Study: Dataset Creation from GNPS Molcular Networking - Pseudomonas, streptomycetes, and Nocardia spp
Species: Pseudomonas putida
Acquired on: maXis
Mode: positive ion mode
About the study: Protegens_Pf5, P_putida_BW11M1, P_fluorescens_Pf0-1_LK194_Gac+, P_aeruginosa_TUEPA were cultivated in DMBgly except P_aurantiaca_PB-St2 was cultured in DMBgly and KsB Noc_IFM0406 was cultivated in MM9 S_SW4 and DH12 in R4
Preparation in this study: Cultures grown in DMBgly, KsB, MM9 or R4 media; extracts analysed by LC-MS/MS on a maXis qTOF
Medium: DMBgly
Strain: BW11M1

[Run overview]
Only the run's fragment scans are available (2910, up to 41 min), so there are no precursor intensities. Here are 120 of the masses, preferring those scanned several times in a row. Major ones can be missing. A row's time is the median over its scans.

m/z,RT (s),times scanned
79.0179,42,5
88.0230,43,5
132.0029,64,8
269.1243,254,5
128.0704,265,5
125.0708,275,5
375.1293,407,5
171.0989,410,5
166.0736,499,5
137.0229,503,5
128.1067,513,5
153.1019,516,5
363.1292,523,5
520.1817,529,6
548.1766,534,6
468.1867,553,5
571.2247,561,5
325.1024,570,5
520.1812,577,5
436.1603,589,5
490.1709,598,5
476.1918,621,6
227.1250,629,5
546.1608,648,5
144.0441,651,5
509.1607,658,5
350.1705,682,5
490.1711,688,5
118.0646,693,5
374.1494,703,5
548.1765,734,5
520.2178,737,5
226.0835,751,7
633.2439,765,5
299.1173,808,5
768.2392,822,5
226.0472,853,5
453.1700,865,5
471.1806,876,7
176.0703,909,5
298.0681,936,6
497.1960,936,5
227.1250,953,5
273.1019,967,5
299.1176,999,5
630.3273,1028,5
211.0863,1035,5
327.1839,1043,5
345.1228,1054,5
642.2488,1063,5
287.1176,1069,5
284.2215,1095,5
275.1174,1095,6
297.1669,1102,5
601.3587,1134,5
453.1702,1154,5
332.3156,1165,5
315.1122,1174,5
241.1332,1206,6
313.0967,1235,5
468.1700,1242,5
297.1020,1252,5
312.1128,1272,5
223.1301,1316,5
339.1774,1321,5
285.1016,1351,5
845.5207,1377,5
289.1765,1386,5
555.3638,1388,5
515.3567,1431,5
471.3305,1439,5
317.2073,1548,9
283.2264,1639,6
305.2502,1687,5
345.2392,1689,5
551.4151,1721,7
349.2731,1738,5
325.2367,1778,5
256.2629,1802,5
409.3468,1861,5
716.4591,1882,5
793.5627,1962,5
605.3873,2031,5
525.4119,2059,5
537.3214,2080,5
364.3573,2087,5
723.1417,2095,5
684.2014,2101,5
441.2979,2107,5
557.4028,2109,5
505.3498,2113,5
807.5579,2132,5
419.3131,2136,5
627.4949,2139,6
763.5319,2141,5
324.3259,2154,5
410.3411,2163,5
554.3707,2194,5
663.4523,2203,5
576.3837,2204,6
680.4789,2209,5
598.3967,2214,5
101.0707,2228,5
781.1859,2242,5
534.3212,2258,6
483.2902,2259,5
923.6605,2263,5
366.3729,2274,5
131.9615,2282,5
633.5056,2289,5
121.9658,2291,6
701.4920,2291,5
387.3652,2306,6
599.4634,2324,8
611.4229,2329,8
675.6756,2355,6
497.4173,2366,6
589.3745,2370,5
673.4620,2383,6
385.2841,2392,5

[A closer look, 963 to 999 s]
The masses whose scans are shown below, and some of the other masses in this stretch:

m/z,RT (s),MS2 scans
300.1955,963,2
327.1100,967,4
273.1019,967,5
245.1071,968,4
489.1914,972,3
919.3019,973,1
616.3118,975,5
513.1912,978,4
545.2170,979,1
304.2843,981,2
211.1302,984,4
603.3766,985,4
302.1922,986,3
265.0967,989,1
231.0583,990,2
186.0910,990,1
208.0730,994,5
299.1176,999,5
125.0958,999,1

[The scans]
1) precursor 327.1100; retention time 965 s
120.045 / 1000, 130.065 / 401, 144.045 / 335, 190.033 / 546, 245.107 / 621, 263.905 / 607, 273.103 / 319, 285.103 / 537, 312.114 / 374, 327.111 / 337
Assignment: Fragments with one fitting formula: 130.065 C9H8N+.

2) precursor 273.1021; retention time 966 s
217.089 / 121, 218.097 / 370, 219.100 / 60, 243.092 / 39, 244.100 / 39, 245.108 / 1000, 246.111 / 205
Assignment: C18H13N2O+; most likely C18H12N2O as [M+H]+. No structure assigned. (p = 0.79).
Peak formulas, by exact mass:
- 245.108: C17H13N2+ (loss of CO)
- 218.097: C16H12N+ (loss of C2HNO)
- 217.089: C16H11N+•

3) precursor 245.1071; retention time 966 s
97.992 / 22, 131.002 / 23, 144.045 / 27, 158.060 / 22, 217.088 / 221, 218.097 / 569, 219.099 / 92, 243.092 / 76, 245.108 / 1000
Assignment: Tentative composition C17H13N2+. The call may need more than this one scan. (p = 0.67).
Peak formulas, by exact mass:
- 245.108: C17H13N2+ (precursor)
- 218.097: C16H12N+ (loss of HCN)
- 217.088: C16H11N+•

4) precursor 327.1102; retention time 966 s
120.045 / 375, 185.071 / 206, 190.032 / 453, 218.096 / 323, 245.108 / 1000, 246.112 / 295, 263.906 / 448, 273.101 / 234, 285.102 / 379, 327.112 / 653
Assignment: Unassigned.

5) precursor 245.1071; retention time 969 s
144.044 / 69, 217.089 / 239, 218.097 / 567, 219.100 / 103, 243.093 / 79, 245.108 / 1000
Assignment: Tentative composition C17H13N2+. The call may need more than this one scan. (p = 0.70).
Peak formulas, by exact mass:
- 245.108: C17H13N2+ (precursor)
- 218.097: C16H12N+ (loss of HCN)
- 217.089: C16H11N+•

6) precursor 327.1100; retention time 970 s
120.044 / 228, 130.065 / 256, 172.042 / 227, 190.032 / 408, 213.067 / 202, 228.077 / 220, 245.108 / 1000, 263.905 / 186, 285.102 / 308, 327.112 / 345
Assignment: Not annotated.

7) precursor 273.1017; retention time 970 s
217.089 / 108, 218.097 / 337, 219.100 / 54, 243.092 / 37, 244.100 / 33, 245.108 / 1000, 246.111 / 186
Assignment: Tentative composition C18H13N2O+. (p = 0.79).
Peak formulas, by exact mass:
- 245.108: C17H13N2+ (loss of CO)
- 218.097: C16H12N+ (loss of C2HNO)
- 217.089: C16H11N+•

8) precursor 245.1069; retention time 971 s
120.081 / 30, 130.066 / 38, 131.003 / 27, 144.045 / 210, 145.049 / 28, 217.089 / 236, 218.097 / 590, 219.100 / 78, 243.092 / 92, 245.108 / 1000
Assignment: C17H13N2+; most likely C17H12N2 as [M+H]+. No structure assigned. (p = 0.93).
Peak formulas, by exact mass:
- 245.108: C17H13N2+ (precursor)
- 218.097: C16H12N+ (loss of HCN)
- 217.089: C16H11N+•
- 130.066: C9H8N+

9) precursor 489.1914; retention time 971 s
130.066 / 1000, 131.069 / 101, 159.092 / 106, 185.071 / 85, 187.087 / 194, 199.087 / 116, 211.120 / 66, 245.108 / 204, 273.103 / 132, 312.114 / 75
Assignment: Fragments with one fitting formula: 159.092 C10H11N2+, 130.066 C9H8N+.

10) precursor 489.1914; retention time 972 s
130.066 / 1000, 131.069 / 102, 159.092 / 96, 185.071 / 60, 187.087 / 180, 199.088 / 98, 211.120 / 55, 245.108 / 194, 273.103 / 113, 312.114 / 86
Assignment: Fragments with one fitting formula: 159.092 C10H11N2+, 130.066 C9H8N+. Candidate ion formulas, none certain: C30H25N4O3+ 0.13.

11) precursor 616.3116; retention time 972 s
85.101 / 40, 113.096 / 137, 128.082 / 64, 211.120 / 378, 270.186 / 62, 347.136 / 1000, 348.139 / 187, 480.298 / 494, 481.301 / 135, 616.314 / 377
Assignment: Fragments with one fitting formula: 128.082 C5H10N3O+, 113.096 C7H13O+.

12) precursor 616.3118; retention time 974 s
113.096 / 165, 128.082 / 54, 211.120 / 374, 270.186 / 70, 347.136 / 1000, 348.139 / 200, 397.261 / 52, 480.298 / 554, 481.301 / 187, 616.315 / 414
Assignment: Fragments with one fitting formula: 128.082 C5H10N3O+, 113.096 C7H13O+.

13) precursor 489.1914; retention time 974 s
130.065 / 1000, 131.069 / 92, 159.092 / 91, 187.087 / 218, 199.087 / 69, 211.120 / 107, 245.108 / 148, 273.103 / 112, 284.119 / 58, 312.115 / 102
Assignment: Fragments with one fitting formula: 159.092 C10H11N2+, 130.065 C9H8N+. Candidate ion formulas, none certain: C30H25N4O3+ 0.13.

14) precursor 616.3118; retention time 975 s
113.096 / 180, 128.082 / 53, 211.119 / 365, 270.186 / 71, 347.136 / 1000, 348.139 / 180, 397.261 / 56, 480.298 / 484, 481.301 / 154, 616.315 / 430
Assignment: Fragments with one fitting formula: 128.082 C5H10N3O+, 113.096 C7H13O+.

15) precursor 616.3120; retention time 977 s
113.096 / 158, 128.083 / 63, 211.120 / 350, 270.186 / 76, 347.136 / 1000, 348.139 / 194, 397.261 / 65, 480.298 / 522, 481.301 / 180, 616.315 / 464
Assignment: Fragments with one fitting formula: 113.096 C7H13O+.

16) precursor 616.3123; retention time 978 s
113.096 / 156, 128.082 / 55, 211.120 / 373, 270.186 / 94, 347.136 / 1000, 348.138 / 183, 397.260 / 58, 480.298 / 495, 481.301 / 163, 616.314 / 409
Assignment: Fragments with one fitting formula: 128.082 C5H10N3O+, 113.096 C7H13O+.

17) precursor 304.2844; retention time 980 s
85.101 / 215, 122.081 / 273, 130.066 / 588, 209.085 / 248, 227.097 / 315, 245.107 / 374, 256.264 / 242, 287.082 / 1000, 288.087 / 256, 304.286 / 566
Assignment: Ion formula C17H38NO3+; adduct and structure open. A better scan would help confirm this. Much of the strong signal is not assigned to this ion.

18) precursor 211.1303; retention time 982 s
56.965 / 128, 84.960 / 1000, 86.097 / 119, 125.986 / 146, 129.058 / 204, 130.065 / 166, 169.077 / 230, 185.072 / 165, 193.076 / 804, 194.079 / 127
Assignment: Fragments with one fitting formula: 86.097 C5H12N+.

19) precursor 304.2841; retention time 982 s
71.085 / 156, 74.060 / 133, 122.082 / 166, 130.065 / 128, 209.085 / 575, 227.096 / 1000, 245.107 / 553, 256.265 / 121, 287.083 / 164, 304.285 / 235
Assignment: Ion formula C17H38NO3+; adduct and structure open. A better scan would help confirm this. Much of the strong signal is not assigned to this ion.

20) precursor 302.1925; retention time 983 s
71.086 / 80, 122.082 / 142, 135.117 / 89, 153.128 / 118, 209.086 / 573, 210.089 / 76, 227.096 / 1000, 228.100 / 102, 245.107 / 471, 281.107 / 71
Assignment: Fragments with one fitting formula: 135.117 C10H15+, 122.082 C4H12NO3+, 71.086 C5H11+.

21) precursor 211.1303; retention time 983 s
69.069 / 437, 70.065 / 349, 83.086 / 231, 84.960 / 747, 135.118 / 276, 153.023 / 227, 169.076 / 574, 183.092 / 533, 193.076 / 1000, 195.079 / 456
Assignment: Fragments with one fitting formula: 83.086 C6H11+, 69.069 C5H9+.

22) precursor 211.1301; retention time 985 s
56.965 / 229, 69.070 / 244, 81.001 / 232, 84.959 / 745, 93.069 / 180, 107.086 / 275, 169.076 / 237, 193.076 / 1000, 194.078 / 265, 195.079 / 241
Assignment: Fragments with one fitting formula: 69.070 C5H9+.

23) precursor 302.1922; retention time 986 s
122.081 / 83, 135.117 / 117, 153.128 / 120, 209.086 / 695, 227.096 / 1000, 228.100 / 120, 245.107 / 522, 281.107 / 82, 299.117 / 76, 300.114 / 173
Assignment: Fragments with one fitting formula: 153.128 C10H17O+, 135.117 C10H15+, 122.081 C4H12NO3+.

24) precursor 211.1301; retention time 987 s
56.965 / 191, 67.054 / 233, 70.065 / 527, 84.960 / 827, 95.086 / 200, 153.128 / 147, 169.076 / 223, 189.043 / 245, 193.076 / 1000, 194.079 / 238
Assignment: No confident match or formula.

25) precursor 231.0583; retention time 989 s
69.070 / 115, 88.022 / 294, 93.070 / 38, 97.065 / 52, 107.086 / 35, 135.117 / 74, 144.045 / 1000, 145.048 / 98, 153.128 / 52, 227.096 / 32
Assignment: [M+H]+ of C12H10N2OS; best candidate, uncertain: 3-(4,5-dihydro-1,3-thiazole-2-carbonyl)-1H-indole, O=C(C1=NCCS1)c1c[nH]c2ccccc12. (p = 0.53). Class: Indoles and derivatives.
Peak formulas, by exact mass:
- 144.045: C9H6NO+ (loss of C3H5NS)
- 88.022: C3H6NS+
Possible structures for C12H10N2OS [M+H]+ (probability):
- 53% 3-(4,5-dihydro-1,3-thiazole-2-carbonyl)-1H-indole, O=C(C1=NCCS1)c1c[nH]c2ccccc12
- 47% other

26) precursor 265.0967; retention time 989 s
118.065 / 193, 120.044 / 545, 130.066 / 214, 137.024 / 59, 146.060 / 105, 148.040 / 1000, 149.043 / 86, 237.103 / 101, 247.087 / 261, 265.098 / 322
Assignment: C16H13N2O2+; most likely C16H12N2O2 as [M+H]+. No structure assigned. (p = 0.95).
Peak formulas, by exact mass:
- 265.098: C16H13N2O2+ (precursor)
- 247.087: C16H11N2O+ (loss of H2O)
- 237.103: C15H13N2O+ (loss of CO)
- 148.040: C8H6NO2+
- 146.060: C9H8NO+
- 130.066: C9H8N+
- 120.044: C7H6NO+
- 118.065: C8H8N+
Possible structures for C16H12N2O2 [M+H]+ (probability):
- 45% O=C1Nc2ccccc2C(=O)N2c3ccccc3CC12
- 4% 2-hydroxy-2-(1H-indol-3-yl)-1H-indol-3-one, O=C1c2ccccc2NC1(O)c1c[nH]c2ccccc12
- 51% other

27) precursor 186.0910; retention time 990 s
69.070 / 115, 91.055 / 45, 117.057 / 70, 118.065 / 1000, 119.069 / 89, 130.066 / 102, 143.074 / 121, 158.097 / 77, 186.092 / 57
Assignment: [M+H]+ of C12H11NO; best candidate, uncertain: N-(2-ethynylphenyl)cyclopropanecarboxamide, C#Cc1ccccc1NC(=O)C1CC1. (p = 0.52).
Peak formulas, by exact mass:
- 186.092: C12H12NO+ (precursor)
- 158.097: C11H12N+ (loss of CO)
- 143.074: C10H9N+•
- 130.066: C9H8N+ (loss of C3H4O)
- 118.065: C8H8N+ (loss of C4H4O)
- 91.055: C7H7+ (loss of C5H5NO)
Possible structures for C12H11NO [M+H]+ (probability):
- 52% N-(2-ethynylphenyl)cyclopropanecarboxamide, C#Cc1ccccc1NC(=O)C1CC1
- 9% N-(2-ethynylphenyl)but-2-enamide, C#Cc1ccccc1NC(=O)C=CC
- 39% other

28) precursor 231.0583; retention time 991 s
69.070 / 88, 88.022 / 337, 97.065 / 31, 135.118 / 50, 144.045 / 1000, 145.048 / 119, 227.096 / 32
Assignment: [M+H]+ of C12H10N2OS; best candidate, uncertain: 3-(4,5-dihydro-1,3-thiazole-2-carbonyl)-1H-indole, O=C(C1=NCCS1)c1c[nH]c2ccccc12. (p = 0.54). Class: Indoles and derivatives.
Peak formulas, by exact mass:
- 144.045: C9H6NO+ (loss of C3H5NS)
- 88.022: C3H6NS+
Possible structures for C12H10N2OS [M+H]+ (probability):
- 54% 3-(4,5-dihydro-1,3-thiazole-2-carbonyl)-1H-indole, O=C(C1=NCCS1)c1c[nH]c2ccccc12
- 46% other

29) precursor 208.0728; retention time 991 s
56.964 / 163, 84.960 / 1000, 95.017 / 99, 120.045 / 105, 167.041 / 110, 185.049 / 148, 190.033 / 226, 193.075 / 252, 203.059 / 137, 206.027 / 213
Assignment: Elutes with scan 27, and the two masses fit one molecule, C12H11NO, as [M+H]+ there and [M+Na]+ here. So this ion is probably C12H11NNaO+.

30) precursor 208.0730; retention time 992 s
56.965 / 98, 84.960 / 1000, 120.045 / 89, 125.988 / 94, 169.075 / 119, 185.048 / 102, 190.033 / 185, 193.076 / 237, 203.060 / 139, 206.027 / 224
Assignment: Comes out with scan 27, and together they fit one molecule, C12H11NO, as [M+H]+ there and [M+Na]+ here. That would make the ion C12H11NNaO+.

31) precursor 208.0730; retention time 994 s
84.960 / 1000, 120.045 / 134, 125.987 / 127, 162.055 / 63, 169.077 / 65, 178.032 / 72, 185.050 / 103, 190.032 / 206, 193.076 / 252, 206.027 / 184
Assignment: Comes out with scan 27, and the two masses fit one molecule, C12H11NO, as [M+H]+ there and [M+Na]+ here. That would make the ion C12H11NNaO+.

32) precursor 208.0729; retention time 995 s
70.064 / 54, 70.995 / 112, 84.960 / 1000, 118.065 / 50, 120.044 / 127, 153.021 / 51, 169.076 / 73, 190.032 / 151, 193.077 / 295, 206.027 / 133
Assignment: Elutes with scan 27, and the two masses fit one molecule, C12H11NO, as [M+H]+ there and [M+Na]+ here. That would make the ion C12H11NNaO+.

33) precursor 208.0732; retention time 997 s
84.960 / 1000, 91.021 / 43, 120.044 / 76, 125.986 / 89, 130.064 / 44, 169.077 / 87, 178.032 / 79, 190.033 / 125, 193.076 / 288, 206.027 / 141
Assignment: Elutes with scan 27, and the two masses fit one molecule, C12H11NO, as [M+H]+ there and [M+Na]+ here. So this ion is probably C12H11NNaO+.

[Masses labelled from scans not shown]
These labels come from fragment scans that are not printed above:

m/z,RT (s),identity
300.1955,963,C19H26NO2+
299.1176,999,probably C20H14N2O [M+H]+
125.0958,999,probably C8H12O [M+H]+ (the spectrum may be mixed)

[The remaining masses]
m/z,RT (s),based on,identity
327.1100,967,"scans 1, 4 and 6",not assigned
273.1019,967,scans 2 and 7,probably C18H12N2O [M+H]+
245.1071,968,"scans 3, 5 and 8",probably C17H12N2 [M+H]+
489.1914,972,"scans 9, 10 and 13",not assigned
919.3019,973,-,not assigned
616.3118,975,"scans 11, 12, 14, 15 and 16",not assigned
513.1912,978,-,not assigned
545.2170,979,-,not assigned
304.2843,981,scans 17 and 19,probably C17H38NO3+ (the spectrum may be mixed)
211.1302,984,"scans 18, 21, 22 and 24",not assigned
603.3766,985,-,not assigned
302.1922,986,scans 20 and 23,not assigned
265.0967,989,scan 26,probably C16H12N2O2 [M+H]+
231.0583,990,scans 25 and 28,"tentatively 3-(4,5-dihydro-1,3-thiazole-2-carbonyl)-1H-indole, C12H10N2OS [M+H]+"
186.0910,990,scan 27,"tentatively N-(2-ethynylphenyl)cyclopropanecarboxamide, C12H11NO [M+H]+"
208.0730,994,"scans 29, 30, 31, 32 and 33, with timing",probably [M+Na]+ of the molecule that gives 186.0910 (tentatively N-(2-ethynylphenyl)cyclopropanecarboxamide)

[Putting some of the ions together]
- At 990 s, 2 masses probably come from one molecule, tentatively N-(2-ethynylphenyl)cyclopropanecarboxamide (C12H11NO): 186.0910 [M+H]+ and 208.0730 [M+Na]+.